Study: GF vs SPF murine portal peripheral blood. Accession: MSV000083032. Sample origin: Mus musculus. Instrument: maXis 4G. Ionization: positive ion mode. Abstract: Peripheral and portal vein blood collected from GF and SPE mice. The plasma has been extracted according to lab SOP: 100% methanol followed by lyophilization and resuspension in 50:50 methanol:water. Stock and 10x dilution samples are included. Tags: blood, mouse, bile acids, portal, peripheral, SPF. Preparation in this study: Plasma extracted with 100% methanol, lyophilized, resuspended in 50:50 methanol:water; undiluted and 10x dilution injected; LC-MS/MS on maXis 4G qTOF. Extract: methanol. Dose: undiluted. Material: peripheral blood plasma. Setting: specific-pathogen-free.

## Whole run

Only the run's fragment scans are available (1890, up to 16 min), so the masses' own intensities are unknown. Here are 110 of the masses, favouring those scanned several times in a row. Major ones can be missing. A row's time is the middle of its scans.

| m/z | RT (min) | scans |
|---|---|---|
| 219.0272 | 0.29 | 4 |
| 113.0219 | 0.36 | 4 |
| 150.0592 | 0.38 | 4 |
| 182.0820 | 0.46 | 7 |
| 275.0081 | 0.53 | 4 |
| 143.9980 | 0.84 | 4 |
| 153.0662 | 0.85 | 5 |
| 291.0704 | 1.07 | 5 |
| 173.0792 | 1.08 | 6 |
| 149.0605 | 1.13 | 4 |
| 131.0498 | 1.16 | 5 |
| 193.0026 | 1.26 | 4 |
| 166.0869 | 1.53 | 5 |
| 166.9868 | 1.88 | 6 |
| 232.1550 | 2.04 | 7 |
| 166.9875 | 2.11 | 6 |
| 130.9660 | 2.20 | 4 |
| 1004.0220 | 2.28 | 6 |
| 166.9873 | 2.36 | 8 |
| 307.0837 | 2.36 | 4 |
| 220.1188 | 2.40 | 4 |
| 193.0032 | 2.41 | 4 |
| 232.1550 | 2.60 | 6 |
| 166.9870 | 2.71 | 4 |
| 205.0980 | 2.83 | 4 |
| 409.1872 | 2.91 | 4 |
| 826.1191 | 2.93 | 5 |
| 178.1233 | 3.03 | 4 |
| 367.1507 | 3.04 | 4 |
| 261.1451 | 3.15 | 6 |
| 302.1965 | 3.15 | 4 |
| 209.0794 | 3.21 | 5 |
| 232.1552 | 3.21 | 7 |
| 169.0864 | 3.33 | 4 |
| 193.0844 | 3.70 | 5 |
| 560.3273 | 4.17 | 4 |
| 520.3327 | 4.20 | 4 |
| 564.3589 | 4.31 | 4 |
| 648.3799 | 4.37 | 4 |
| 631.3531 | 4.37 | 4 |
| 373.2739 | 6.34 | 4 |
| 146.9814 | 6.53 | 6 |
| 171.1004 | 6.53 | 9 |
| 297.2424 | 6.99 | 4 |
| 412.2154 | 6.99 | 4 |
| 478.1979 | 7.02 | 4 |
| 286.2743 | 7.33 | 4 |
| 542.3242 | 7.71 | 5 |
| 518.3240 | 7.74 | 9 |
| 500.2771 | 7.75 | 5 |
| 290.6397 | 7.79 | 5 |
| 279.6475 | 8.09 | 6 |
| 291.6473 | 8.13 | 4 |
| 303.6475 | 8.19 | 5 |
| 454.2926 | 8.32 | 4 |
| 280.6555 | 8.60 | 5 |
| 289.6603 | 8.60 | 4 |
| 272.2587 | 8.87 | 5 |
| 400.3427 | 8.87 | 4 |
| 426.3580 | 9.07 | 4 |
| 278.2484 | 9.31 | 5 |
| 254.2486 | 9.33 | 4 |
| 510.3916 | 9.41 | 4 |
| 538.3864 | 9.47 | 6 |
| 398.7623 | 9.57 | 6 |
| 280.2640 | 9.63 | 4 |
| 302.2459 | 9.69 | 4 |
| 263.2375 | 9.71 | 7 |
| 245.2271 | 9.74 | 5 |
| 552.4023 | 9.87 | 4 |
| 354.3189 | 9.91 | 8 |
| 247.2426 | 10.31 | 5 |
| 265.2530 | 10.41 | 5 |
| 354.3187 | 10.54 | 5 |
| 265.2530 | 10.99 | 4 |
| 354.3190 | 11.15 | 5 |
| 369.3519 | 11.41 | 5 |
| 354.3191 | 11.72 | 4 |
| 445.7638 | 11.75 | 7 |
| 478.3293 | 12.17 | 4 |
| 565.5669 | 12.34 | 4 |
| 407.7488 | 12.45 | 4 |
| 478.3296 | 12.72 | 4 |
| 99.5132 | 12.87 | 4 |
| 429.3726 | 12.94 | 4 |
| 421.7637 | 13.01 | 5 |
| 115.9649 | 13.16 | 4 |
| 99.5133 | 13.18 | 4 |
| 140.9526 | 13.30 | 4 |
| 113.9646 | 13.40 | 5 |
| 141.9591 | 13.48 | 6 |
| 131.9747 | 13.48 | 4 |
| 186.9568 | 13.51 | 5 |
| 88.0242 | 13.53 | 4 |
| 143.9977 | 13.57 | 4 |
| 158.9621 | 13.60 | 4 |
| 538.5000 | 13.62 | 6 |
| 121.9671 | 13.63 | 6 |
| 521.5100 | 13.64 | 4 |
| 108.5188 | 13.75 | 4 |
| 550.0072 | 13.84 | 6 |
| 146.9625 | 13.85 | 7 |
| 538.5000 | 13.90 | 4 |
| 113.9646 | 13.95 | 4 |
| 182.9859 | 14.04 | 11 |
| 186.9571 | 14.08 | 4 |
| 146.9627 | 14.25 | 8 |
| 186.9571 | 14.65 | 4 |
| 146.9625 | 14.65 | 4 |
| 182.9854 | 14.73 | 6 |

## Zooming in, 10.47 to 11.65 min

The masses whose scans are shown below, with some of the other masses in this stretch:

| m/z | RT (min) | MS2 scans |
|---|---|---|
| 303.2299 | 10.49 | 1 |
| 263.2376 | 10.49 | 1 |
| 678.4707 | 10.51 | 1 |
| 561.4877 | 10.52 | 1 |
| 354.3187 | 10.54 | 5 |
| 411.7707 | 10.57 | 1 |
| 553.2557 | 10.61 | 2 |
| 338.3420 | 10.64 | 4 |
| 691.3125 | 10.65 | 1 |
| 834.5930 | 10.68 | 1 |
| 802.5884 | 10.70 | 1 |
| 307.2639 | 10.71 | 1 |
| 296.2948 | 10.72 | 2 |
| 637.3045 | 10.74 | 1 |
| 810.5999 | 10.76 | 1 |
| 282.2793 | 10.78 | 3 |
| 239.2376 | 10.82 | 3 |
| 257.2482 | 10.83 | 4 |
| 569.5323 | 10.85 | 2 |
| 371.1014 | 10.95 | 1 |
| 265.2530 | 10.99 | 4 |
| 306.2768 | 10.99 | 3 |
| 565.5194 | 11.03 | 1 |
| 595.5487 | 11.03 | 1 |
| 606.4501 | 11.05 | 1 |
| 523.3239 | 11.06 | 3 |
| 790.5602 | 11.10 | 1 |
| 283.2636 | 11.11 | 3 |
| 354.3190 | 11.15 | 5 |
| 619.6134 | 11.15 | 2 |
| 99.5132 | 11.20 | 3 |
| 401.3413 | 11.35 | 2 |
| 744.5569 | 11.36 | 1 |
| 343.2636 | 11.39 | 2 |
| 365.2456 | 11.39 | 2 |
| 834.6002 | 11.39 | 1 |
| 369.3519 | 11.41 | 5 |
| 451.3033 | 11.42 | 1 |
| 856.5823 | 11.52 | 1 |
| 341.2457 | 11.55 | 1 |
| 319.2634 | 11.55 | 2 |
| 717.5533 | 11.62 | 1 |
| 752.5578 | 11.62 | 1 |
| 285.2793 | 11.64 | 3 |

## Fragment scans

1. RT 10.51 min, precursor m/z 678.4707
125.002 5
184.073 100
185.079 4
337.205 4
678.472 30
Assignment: Probably PC 27:1;O, C35H68NO9P, as [M+H]+. (p = 0.71).
Peaks: 184.073 C5H15NO4P+ | 678.472 C35H69NO9P+ (precursor)

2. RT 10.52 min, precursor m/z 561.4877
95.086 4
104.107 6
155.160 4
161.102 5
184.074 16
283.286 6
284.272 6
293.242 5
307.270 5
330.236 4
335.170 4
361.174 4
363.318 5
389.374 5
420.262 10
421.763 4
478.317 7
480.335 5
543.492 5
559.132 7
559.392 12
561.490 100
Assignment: Small ions: 104.107 C5H14NO+, 95.086 C7H11+.

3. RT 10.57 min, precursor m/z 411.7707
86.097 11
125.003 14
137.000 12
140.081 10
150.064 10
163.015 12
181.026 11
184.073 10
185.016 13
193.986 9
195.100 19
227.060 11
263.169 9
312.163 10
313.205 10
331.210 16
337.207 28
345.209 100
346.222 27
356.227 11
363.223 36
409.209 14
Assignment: Small ions: 86.097 C5H12N+.

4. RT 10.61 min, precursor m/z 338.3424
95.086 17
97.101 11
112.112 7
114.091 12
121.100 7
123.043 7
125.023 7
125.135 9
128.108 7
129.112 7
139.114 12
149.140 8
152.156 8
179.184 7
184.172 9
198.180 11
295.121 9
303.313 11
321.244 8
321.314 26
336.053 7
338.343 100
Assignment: The ion is C22H44NO+. This scan alone may not settle the call.

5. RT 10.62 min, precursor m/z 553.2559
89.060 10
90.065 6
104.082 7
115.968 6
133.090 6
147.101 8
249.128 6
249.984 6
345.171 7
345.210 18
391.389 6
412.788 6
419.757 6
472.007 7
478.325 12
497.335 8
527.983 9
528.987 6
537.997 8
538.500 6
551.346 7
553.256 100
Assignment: Small ions: 89.060 C4H9O2+.

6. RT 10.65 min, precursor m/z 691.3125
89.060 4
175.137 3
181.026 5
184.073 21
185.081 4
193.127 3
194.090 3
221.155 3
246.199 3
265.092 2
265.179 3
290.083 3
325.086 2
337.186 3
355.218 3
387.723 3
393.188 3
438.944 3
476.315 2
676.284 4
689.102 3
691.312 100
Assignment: Small ions: 89.060 C4H9O2+.

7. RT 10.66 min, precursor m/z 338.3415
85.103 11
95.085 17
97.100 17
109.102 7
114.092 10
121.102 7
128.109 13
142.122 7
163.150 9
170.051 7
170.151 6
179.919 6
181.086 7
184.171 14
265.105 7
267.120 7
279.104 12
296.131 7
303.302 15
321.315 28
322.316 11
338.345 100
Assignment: The ion is C22H44NO+.

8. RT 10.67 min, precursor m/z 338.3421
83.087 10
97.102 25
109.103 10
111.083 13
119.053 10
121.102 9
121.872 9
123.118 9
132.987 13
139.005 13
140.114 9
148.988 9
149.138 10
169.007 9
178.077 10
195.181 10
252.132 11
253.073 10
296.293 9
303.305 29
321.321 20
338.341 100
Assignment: Small ions: 123.118 C9H15+, 121.102 C9H13+, 97.102 C7H13+.

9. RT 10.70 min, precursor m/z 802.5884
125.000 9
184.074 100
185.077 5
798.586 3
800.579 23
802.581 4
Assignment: Tentative composition C44H83NO9P+. The selected precursor is its M+2 isotope peak. (p = 0.52)

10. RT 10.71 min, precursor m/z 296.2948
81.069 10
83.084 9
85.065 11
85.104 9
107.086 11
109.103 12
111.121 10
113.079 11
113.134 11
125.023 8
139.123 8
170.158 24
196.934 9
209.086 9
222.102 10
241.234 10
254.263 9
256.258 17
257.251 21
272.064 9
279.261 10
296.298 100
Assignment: Unassigned.

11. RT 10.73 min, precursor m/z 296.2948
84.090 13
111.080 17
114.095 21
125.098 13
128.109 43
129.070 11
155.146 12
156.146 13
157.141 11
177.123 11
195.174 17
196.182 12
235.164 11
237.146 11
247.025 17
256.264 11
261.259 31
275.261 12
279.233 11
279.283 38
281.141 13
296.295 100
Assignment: Tentative composition C19H38NO+. Much of the strong signal is not assigned to this ion.

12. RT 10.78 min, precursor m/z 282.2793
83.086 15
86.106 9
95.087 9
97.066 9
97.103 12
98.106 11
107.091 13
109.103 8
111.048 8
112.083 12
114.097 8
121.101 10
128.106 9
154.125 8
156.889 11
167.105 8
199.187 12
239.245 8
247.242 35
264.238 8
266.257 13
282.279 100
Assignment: Small ions: 95.087 C7H11+, 83.086 C6H11+.

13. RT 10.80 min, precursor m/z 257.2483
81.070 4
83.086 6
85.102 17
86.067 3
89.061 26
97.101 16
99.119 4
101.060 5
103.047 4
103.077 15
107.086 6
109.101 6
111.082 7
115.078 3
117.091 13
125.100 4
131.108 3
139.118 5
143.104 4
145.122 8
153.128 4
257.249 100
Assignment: The ion is C16H33O2+.

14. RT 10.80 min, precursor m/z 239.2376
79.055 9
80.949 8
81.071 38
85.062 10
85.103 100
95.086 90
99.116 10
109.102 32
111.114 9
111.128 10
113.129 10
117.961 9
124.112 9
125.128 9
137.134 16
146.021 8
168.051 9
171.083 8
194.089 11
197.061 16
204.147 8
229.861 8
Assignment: The ion is C16H31O+. This scan alone may not settle the call. (p = 0.98).
Structure candidates for C16H32O2 [M+H-H2O]+, most likely first: Palmitic acid, CCCCCCCCCCCCCCCC(=O)O 32% | 2,3-dimethyltetradecanoic acid, CCCCCCCCCCCC(C)C(C)C(=O)O 6% | none of these 62%
Peaks: 79.055 C6H7+ | 81.071 C6H9+ | 95.086 C7H11+ | 109.102 C8H13+

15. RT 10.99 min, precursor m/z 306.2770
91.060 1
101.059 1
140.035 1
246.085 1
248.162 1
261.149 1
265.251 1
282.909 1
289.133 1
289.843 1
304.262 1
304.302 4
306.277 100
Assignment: Tentative composition C18H37NNaO+. Another ion of the same compound would help confirm this.

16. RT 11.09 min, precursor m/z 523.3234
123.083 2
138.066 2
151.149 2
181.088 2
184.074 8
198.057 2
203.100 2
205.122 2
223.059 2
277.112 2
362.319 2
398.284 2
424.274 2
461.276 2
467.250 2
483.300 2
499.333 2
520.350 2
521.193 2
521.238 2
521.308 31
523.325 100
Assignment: Tentative composition C27H48NaO8+. Another ion of the same compound would help confirm this.

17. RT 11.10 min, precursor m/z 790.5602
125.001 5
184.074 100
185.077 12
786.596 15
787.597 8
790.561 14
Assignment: Tentative composition C42H81NO10P+. The call may need more than this one scan. (p = 0.59).
Peaks: 125.001 C2H6O4P+ | 184.074 C5H15NO4P+ | 790.561 C42H81NO10P+ (precursor)

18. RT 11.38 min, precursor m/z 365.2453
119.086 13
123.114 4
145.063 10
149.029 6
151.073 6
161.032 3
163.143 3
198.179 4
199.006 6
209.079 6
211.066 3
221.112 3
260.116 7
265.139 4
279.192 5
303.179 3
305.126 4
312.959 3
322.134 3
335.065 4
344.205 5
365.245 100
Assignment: Tentative composition C23H34NaO2+. Another ion of the same compound would help confirm this.

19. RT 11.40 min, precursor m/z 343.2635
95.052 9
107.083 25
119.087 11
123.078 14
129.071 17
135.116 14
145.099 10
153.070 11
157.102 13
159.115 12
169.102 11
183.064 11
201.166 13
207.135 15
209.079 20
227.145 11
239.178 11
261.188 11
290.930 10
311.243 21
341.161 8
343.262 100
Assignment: Small ions: 169.102 C13H13+, 157.102 C12H13+, 129.071 C10H9+, 119.087 C9H11+.

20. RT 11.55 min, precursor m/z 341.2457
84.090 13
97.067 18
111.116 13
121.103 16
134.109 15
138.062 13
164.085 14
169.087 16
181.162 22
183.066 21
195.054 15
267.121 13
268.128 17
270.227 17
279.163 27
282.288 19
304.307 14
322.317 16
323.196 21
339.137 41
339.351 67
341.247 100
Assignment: The ion is C21H34NaO2+. Another ion of the same compound would help confirm this. Much of the strong signal is not assigned to this ion.

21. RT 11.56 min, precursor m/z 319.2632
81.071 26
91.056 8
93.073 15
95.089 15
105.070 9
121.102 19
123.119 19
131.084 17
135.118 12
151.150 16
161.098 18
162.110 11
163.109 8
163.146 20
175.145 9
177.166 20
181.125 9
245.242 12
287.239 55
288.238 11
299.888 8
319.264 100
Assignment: The ion is C21H35O2+.

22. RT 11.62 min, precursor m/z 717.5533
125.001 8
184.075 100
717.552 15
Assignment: Tentative composition C39H78N2O7P+.
Peaks: 125.001 C2H6O4P+ | 184.075 C5H15NO4P+ | 717.552 C39H78N2O7P+ (precursor)

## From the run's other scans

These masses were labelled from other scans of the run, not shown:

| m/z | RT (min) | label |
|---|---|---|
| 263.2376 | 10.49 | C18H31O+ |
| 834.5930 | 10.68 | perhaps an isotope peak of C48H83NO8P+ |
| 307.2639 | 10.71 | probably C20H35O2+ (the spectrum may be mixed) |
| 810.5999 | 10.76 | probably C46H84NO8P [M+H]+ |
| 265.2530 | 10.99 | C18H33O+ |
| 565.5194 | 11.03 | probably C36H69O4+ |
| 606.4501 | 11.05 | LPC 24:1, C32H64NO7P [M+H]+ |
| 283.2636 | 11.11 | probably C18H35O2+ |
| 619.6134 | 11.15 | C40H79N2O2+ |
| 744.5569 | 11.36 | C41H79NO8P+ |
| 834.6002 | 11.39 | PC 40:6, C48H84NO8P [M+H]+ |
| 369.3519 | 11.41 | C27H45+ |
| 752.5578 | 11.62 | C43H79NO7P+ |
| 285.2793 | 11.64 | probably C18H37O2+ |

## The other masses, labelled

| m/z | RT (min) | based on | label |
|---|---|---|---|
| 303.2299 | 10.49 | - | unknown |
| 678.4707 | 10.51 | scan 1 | likely PC 27:1;O, C35H68NO9P [M+H]+ |
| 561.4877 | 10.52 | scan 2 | unknown |
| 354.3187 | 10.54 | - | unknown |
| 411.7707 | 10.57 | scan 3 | unknown |
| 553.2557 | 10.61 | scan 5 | unknown |
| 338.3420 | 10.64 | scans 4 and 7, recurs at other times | probably C22H44NO+ (perhaps background, or a peak's tail) |
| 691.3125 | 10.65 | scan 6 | unknown |
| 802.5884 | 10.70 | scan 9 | perhaps an isotope peak of C44H83NO9P+ |
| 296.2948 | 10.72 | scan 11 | tentatively C19H38NO+ (the spectrum may be mixed) |
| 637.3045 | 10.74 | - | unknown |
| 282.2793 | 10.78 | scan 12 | unknown |
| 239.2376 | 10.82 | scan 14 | probably C16H31O+ |
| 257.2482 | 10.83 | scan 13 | probably C16H33O2+ |
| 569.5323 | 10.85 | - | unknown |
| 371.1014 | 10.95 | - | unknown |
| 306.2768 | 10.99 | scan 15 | tentatively C18H37NNaO+ |
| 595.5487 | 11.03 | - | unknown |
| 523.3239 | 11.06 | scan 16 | tentatively C27H48NaO8+ |
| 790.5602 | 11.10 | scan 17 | tentatively C42H81NO10P+ |
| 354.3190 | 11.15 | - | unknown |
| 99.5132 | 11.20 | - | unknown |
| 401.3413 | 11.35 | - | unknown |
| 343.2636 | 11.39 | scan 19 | unknown |
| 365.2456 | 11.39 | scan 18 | tentatively C23H34NaO2+ |
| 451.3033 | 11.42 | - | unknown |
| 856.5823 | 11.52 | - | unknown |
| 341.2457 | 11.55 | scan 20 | probably C21H34NaO2+ (the spectrum may be mixed) |
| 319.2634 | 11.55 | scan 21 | probably C21H35O2+ |
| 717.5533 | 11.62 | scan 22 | tentatively C39H78N2O7P+ |